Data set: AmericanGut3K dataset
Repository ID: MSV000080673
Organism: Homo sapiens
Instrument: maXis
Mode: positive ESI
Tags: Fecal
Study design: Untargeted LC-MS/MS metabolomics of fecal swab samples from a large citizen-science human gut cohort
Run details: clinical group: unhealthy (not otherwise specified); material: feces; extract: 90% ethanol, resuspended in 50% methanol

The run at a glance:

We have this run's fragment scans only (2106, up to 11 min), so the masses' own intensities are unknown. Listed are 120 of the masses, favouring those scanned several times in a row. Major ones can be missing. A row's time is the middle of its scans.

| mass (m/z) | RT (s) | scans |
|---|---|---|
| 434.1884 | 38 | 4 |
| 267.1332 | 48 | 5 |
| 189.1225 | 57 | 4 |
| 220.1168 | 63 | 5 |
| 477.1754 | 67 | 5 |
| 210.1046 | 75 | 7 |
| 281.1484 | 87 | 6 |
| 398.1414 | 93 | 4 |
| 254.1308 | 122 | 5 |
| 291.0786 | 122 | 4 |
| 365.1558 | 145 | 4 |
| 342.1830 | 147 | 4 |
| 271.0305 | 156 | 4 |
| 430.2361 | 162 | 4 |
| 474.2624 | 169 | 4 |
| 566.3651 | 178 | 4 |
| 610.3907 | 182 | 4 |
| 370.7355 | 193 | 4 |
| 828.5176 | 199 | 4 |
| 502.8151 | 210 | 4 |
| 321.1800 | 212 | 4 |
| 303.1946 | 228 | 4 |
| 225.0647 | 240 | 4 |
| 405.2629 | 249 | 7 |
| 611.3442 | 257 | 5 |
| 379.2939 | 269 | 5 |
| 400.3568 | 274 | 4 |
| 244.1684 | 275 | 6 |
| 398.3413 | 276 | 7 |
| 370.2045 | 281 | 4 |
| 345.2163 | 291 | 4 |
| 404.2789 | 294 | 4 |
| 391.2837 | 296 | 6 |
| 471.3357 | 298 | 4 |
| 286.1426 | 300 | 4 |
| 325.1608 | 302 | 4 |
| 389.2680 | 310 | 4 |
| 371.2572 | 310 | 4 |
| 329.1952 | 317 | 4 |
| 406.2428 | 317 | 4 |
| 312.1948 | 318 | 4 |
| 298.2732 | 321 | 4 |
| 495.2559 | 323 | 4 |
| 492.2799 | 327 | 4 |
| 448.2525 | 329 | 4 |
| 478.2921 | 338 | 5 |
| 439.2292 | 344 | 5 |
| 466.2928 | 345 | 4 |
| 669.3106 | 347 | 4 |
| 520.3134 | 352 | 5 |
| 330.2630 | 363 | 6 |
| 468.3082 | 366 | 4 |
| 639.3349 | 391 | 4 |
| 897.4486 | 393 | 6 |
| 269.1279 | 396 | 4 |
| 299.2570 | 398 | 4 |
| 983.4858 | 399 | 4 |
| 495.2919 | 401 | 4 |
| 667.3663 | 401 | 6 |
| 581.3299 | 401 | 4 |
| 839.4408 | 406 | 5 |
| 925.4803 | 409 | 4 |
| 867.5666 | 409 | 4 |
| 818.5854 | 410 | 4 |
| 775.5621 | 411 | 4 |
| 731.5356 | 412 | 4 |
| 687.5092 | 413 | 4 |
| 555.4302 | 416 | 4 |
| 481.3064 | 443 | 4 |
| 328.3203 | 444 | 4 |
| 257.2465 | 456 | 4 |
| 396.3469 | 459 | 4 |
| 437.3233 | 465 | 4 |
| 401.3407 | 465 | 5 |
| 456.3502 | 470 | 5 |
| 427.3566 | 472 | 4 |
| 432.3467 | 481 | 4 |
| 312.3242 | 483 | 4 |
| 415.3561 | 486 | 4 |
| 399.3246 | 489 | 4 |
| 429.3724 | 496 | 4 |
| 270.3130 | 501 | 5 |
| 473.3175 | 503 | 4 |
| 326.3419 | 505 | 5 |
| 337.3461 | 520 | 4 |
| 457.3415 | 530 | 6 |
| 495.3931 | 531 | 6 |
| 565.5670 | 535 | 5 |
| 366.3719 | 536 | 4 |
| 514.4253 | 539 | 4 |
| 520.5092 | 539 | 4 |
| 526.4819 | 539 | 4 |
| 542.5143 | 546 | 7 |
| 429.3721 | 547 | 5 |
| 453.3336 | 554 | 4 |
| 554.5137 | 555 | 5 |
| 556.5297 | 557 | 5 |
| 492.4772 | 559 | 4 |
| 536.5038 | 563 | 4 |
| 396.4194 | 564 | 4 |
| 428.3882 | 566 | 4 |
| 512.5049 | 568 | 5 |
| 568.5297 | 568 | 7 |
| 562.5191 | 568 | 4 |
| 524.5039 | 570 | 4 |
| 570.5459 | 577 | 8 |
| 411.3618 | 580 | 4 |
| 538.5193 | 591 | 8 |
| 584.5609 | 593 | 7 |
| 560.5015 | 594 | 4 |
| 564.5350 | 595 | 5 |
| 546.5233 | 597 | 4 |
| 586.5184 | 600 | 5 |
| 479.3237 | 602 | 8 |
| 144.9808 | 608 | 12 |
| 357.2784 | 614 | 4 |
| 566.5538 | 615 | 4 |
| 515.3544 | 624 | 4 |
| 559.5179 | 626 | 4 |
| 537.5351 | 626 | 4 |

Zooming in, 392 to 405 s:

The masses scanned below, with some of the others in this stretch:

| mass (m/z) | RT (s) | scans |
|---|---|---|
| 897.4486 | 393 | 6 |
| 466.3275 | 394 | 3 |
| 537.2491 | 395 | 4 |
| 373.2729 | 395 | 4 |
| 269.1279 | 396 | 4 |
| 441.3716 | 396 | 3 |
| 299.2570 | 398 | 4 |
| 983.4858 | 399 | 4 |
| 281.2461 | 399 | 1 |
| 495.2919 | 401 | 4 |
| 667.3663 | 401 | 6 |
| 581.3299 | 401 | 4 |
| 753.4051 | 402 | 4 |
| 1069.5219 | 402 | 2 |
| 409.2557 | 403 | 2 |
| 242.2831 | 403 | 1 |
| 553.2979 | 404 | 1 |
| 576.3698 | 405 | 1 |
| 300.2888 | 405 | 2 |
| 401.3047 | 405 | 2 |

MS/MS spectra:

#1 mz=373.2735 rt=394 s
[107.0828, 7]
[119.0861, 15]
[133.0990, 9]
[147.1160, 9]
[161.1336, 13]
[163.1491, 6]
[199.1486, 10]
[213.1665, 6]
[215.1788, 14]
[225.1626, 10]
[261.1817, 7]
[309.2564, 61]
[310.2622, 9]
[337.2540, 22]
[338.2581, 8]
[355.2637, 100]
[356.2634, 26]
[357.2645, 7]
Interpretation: Ion formula C24H37O3+; adduct and structure open. This scan alone may not settle the call.

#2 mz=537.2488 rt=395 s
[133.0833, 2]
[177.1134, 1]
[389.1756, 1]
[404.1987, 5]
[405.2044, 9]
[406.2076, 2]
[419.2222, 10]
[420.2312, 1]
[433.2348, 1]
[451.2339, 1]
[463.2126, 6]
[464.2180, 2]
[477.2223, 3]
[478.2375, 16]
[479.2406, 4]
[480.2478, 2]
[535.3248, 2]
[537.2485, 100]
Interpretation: Likely formula C32H32N4O4 ([M+H]+, ion C32H33N4O4+).
Structure candidates for C32H32N4O4 [M+H]+, most likely first:
- CCC1=C(C)C2=CC3=NC(=CC4=NC(=CC5=NC(=CC1=N2)C(C)=C5)C(C)=C4CCC(=O)O)C(CCC(=O)O)=C3C, p=14%
- CCC1=C(C)C2=NC1=CC1=NC(=CC3=NC(=CC4=NC(=C2)C(C)=C4C(=O)O)C(CCC(=O)O)=C3C)C(C)=C1CC, p=4%
- CC1=C(C)C2=NC1=CC1=NC(=CC3=NC(=CC4=NC(=C2)C(C)=C4C)C(C)=C3CCC(=O)O)C(CCC(=O)O)=C1C (in silico), p=3%
- something else, p=79%
Peak assignments:
- 537.2485 C32H33N4O4+ (precursor)
- 477.2223 C30H29N4O2+
- 463.2126 C29H27N4O2+
- 420.2312 C30H30NO+
- 405.2044 C27H25N4+
- 404.1987 C29H26NO+
- 389.1756 C26H21N4+

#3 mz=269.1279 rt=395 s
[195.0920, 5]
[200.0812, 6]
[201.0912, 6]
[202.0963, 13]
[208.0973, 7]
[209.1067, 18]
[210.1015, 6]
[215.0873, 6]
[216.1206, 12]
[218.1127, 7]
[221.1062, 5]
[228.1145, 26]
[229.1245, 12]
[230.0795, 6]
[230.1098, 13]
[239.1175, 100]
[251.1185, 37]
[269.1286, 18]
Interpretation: Neutral losses: CH2O to 239.1175, C2H4O2 to 209.1067.

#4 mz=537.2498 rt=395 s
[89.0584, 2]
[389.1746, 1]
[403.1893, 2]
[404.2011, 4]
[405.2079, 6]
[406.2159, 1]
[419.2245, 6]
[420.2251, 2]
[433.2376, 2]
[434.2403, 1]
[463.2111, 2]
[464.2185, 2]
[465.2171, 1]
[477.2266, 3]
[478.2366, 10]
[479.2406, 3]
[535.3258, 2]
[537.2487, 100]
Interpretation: Likely formula C32H32N4O4 ([M+H]+, ion C32H33N4O4+). Class: Tetrapyrroles and derivatives. This scan alone may not settle the call.
Structure candidates for C32H32N4O4 [M+H]+, most likely first:
- CCC1=C(C)C2=CC3=NC(=CC4=NC(=CC5=NC(=CC1=N2)C(C)=C5)C(C)=C4CCC(=O)O)C(CCC(=O)O)=C3C, p=11%
- CCC1=C(C)C2=NC1=CC1=NC(=CC3=NC(=CC4=NC(=C2)C(C)=C4C(=O)O)C(CCC(=O)O)=C3C)C(C)=C1CC, p=3%
- CC1=C(C)C2=NC1=CC1=NC(=CC3=NC(=CC4=NC(=C2)C(C)=C4C)C(C)=C3CCC(=O)O)C(CCC(=O)O)=C1C (in silico), p=3%
- something else, p=83%
Peak assignments:
- 537.2487 C32H33N4O4+ (precursor)
- 477.2266 C30H29N4O2+
- 465.2171 C30H29N2O3+
- 464.2185 C31H30NO3+
- 463.2111 C29H27N4O2+
- 406.2159 C29H28NO+
- 405.2079 C27H25N4+
- 404.2011 C29H26NO+

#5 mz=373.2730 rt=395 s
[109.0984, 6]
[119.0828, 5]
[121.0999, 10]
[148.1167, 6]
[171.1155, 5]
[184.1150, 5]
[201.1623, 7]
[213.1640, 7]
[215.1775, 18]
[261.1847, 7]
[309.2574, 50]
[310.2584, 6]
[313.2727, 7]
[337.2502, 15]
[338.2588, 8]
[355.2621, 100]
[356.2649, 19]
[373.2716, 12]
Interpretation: Ion formula C24H37O3+; adduct and structure open. Class: Steroids and steroid derivatives.
Peak assignments:
- 373.2716 C24H37O3+ (precursor)
- 355.2621 C24H35O2+
- 337.2502 C24H33O+
- 309.2574 C23H33+
- 261.1847 C17H25O2+
- 215.1775 C16H23+
- 213.1640 C16H21+
- 201.1623 C15H21+
- 171.1155 C13H15+
- 121.0999 C9H13+

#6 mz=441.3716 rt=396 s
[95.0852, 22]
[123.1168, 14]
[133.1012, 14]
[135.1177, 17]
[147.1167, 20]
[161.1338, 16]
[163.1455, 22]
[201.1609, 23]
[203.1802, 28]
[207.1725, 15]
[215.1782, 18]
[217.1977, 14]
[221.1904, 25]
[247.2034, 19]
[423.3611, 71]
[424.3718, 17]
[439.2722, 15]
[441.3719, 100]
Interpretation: Ion formula C30H49O2+; adduct and structure open. Class: Prenol lipids.
Peak assignments:
- 441.3719 C30H49O2+ (precursor)
- 423.3611 C30H47O+
- 247.2034 C17H27O+
- 215.1782 C16H23+
- 207.1725 C14H23O+
- 201.1609 C15H21+
- 147.1167 C11H15+
- 133.1012 C10H13+
- 123.1168 C9H15+
- 95.0852 C7H11+

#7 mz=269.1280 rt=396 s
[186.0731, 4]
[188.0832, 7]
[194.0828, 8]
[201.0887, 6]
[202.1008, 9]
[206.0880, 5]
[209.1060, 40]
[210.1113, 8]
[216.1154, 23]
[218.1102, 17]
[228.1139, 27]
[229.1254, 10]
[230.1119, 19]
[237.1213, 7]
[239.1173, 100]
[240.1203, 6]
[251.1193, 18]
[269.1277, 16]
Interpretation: Neutral losses: CH2O to 239.1173, C2H4O2 to 209.1060. Formula candidates: C16H17N2O2+ 0.91; C14H22O3P+ 0.08. If right, neutral C16H16N2O2, [M+H]+. If C16H17N2O2+: fragments: 239.1173 C15H15N2O+, 209.1060 C14H13N2+, 201.0887 C13H13O2+.

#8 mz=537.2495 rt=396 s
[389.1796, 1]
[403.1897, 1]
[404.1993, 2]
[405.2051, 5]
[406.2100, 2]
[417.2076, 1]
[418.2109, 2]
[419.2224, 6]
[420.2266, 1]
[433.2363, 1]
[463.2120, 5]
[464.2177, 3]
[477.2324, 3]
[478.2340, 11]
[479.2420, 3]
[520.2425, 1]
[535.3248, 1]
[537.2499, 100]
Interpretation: Likely formula C32H32N4O4 ([M+H]+, ion C32H33N4O4+). Class: Tetrapyrroles and derivatives.
Structure candidates for C32H32N4O4 [M+H]+, most likely first:
- CCC1=C(C)C2=CC3=NC(=CC4=NC(=CC5=NC(=CC1=N2)C(C)=C5)C(C)=C4CCC(=O)O)C(CCC(=O)O)=C3C, p=14%
- CCC1=C(C)C2=NC1=CC1=NC(=CC3=NC(=CC4=NC(=C2)C(C)=C4C(=O)O)C(CCC(=O)O)=C3C)C(C)=C1CC, p=4%
- CC1=C(C)C2=NC1=CC1=NC(=CC3=NC(=CC4=NC(=C2)C(C)=C4C)C(C)=C3CCC(=O)O)C(CCC(=O)O)=C1C (in silico), p=3%
- something else, p=79%
Peak assignments:
- 537.2499 C32H33N4O4+ (precursor)
- 479.2420 C30H31N4O2+
- 464.2177 C31H30NO3+
- 463.2120 C29H27N4O2+
- 419.2224 C28H27N4+
- 417.2076 C28H25N4+
- 405.2051 C27H25N4+
- 404.1993 C29H26NO+

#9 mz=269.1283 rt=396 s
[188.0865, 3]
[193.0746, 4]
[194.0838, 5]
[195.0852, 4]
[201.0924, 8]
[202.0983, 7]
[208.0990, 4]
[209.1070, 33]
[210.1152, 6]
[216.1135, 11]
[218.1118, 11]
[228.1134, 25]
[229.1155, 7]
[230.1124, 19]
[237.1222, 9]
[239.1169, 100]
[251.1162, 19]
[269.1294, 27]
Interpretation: Formula only (level 4): C16H16N2O2, [M+H]+.
Peak assignments:
- 269.1294 C16H17N2O2+ (precursor)
- 251.1162 C16H15N2O+
- 239.1169 C15H15N2O+
- 209.1070 C14H13N2+

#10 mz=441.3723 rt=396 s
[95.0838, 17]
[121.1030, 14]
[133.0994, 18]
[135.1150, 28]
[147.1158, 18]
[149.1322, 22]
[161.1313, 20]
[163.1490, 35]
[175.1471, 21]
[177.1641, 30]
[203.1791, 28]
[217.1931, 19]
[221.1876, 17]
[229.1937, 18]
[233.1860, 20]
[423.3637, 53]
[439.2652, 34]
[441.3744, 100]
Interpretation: By mass alone: 161.1313 C12H17+, 149.1322 C11H17+, 147.1158 C11H15+.

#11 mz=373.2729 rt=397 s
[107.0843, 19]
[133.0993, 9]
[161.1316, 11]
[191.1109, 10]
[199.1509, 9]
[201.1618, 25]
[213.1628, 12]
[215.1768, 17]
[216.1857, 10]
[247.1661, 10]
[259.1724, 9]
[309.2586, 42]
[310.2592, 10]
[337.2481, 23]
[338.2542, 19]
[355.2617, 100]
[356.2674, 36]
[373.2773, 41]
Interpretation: Ion formula C24H37O3+; adduct and structure open.
Peak assignments:
- 355.2617 C24H35O2+
- 337.2481 C24H33O+
- 247.1661 C16H23O2+
- 215.1768 C16H23+
- 213.1628 C16H21+
- 201.1618 C15H21+
- 161.1316 C12H17+
- 133.0993 C10H13+
- 107.0843 C8H11+

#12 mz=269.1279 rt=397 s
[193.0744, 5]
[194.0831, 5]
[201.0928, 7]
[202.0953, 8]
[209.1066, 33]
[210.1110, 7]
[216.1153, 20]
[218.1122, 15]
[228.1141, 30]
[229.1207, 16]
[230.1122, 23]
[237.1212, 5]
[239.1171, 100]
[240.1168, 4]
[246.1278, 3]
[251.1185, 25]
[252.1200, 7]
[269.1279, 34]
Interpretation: Neutral losses: CH2O to 239.1171, C2H4O2 to 209.1066. Formula candidates: C16H17N2O2+ 0.94. If right, neutral C16H16N2O2, [M+H]+. If C16H17N2O2+: assigned product ions: 239.1171 C15H15N2O+, 229.1207 C15H17O2+, 209.1066 C14H13N2+, 193.0744 C13H9N2+.

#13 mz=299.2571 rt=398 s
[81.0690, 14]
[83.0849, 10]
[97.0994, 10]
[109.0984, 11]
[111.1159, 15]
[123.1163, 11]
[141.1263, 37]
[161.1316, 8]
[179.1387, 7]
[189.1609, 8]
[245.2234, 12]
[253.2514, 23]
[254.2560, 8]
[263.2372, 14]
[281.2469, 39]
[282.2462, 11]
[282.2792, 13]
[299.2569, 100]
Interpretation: Ion formula C18H35O3+; adduct and structure open.
Peak assignments:
- 299.2569 C18H35O3+ (precursor)
- 281.2469 C18H33O2+
- 263.2372 C18H31O+
- 253.2514 C17H33O+
- 245.2234 C18H29+
- 161.1316 C12H17+
- 141.1263 C9H17O+
- 123.1163 C9H15+
- 111.1159 C8H15+
- 97.0994 C7H13+
- 83.0849 C6H11+
- 81.0690 C6H9+

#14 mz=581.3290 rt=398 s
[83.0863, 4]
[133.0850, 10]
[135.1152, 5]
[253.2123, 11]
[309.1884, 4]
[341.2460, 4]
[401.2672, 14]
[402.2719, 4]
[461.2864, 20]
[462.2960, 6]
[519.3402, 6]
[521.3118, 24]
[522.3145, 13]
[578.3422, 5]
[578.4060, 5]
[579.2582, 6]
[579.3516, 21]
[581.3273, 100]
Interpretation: Tentative composition C31H49O10+. This scan alone may not settle the call.
Peak assignments:
- 581.3273 C31H49O10+ (precursor)
- 461.2864 C27H41O6+
- 401.2672 C25H37O4+
- 341.2460 C23H33O2+
- 309.1884 C14H29O7+
- 253.2123 C16H29O2+
- 135.1152 C10H15+
- 133.0850 C6H13O3+
- 83.0863 C6H11+

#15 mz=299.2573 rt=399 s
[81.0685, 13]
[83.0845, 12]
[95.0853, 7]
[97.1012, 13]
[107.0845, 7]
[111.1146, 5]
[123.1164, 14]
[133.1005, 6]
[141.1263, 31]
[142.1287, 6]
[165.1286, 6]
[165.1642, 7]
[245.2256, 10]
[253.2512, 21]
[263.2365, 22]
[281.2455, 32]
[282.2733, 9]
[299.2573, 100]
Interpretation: Ion formula C18H35O3+; adduct and structure open.
Peak assignments:
- 299.2573 C18H35O3+ (precursor)
- 281.2455 C18H33O2+
- 263.2365 C18H31O+
- 253.2512 C17H33O+
- 245.2256 C18H29+
- 141.1263 C9H17O+
- 133.1005 C10H13+
- 123.1164 C9H15+
- 107.0845 C8H11+
- 97.1012 C7H13+
- 95.0853 C7H11+
- 83.0845 C6H11+
- 81.0685 C6H9+

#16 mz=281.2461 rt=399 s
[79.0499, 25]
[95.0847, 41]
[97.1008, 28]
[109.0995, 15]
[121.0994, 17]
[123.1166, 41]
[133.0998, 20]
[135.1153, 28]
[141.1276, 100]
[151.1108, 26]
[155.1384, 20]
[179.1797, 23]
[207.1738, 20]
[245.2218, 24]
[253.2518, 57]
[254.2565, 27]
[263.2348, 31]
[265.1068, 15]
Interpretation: Ion formula C18H33O2+; adduct and structure open.
Peak assignments:
- 263.2348 C18H31O+
- 253.2518 C17H33O+
- 207.1738 C14H23O+
- 179.1797 C13H23+
- 151.1108 C10H15O+
- 141.1276 C9H17O+
- 135.1153 C10H15+
- 133.0998 C10H13+
- 123.1166 C9H15+
- 121.0994 C9H13+
- 109.0995 C8H13+
- 97.1008 C7H13+
- 95.0847 C7H11+

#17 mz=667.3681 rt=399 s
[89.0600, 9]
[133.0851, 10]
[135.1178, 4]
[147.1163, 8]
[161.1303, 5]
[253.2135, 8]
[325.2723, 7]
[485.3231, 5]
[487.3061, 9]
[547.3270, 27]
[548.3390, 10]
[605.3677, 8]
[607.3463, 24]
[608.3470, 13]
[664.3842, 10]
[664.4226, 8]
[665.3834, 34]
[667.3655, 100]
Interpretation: Neutral losses: C2H4O2 to 607.3463, C6H12O6 to 487.3061. By mass alone: 147.1163 C11H15+, 89.0600 C4H9O2+. Commonly read as 89.0600 (polyethylene glycol unit), though other structures fit.

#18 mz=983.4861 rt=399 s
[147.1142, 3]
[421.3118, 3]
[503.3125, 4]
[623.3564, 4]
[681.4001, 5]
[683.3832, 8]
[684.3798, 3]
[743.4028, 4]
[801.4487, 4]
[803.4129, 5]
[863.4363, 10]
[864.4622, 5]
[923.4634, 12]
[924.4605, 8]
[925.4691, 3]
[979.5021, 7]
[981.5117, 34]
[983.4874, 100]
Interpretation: Neutral losses: C2H4O2 to 923.4634.

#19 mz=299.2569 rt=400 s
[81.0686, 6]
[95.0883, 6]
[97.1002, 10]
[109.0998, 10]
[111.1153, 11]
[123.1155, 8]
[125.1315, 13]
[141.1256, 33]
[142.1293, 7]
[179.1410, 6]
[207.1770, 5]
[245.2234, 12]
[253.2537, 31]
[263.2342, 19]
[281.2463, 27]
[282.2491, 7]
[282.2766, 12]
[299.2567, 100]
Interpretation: Likely formula C18H34O3 ([M+H]+, ion C18H35O3+).
Structure candidates for C18H34O3 [M+H]+, most likely first:
- 10-Oxooctadecanoic acid, CCCCCCCCC(=O)CCCCCCCCC(=O)O, p=26%
- FA 18:1+1O, CCCCCCCCC1OC1CCCCCCCC(=O)O, p=5%
- something else, p=69%
Peak assignments:
- 299.2567 C18H35O3+ (precursor)
- 281.2463 C18H33O2+
- 263.2342 C18H31O+
- 245.2234 C18H29+
- 141.1256 C9H17O+
- 125.1315 C9H17+
- 123.1155 C9H15+
- 111.1153 C8H15+
- 109.0998 C8H13+
- 97.1002 C7H13+
- 81.0686 C6H9+

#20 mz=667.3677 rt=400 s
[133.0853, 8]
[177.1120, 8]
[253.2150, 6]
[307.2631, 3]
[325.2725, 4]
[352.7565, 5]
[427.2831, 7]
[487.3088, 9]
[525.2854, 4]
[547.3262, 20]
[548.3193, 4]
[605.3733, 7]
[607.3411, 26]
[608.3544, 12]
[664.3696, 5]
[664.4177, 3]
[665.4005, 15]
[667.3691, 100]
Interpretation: Neutral losses: C2H4O2 to 607.3411.

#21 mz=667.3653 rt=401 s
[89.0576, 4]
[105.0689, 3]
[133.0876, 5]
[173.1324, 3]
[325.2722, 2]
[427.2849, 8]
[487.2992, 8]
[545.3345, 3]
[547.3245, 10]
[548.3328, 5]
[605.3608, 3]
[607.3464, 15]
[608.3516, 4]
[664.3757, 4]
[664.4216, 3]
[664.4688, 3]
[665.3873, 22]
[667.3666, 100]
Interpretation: Neutral losses: C6H12O6 to 487.2992. By mass alone: 105.0689 C8H9+.

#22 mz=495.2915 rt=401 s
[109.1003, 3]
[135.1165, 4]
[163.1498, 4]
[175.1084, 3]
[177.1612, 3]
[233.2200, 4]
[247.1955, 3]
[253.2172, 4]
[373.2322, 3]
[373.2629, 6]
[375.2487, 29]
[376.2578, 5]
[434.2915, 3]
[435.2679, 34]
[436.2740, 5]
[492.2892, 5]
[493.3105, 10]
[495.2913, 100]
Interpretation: Tentative composition C25H44NaO8+.
Peak assignments:
- 495.2913 C25H44NaO8+ (precursor)
- 435.2679 C23H40NaO6+
- 175.1084 C10H16NaO+
- 135.1165 C10H15+
- 109.1003 C8H13+

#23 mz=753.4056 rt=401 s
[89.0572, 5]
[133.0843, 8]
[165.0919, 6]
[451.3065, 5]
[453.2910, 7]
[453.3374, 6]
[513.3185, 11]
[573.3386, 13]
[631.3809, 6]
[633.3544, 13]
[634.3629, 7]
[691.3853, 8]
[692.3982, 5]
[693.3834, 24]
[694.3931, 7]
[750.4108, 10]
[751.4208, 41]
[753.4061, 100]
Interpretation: Neutral losses: C2H4O2 to 693.3834, C6H12O6 to 573.3386.

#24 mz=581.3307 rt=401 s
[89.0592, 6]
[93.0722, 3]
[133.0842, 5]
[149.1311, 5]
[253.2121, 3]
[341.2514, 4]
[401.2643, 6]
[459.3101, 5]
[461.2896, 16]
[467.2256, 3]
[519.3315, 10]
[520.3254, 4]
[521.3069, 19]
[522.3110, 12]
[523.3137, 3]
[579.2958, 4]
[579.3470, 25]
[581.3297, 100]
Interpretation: Tentative composition C29H50NaO10+.
Peak assignments:
- 581.3297 C29H50NaO10+ (precursor)
- 467.2256 C22H36NaO9+
- 461.2896 C27H41O6+
- 459.3101 C28H43O5+
- 401.2643 C23H38NaO4+
- 253.2121 C14H30NaO2+
- 149.1311 C11H17+
- 133.0842 C6H13O3+
- 89.0592 C4H9O2+

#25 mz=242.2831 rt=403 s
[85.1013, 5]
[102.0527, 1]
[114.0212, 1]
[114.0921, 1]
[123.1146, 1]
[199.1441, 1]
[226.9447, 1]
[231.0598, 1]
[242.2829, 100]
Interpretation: Ion formula C16H36N+; adduct and structure open. Class: Organonitrogen compounds.
Peak assignments:
- 242.2829 C16H36N+ (precursor)
- 85.1013 C6H13+

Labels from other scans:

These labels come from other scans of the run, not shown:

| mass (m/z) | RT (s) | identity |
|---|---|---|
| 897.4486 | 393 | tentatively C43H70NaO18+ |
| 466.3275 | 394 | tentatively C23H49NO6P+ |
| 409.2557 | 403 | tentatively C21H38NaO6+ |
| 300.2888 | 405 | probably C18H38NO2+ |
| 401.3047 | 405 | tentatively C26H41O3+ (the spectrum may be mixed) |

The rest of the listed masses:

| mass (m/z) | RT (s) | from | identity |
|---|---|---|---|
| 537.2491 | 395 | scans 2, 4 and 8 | probably C32H32N4O4 [M+H]+ |
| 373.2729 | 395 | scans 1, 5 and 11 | probably C24H37O3+ |
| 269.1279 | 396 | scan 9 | probably C16H16N2O2 [M+H]+ |
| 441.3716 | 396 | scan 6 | C30H49O2+ |
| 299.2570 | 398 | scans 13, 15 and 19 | probably C18H34O3 [M+H]+ |
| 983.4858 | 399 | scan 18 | unlabelled |
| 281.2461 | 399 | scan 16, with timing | probably [M+H-H2O]+ of the molecule that gives 299.2570 (C18H34O3) |
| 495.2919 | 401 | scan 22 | tentatively C25H44NaO8+ |
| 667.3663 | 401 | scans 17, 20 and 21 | unlabelled |
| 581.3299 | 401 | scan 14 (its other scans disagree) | tentatively C31H49O10+ |
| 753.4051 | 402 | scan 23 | unlabelled |
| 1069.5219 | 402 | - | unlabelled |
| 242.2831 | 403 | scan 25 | C16H36N+ |
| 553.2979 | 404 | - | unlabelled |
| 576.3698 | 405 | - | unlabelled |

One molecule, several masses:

- At 398 s, 2 masses probably come from one molecule, C18H34O3: 299.2570 [M+H]+ and 281.2461 [M+H-H2O]+.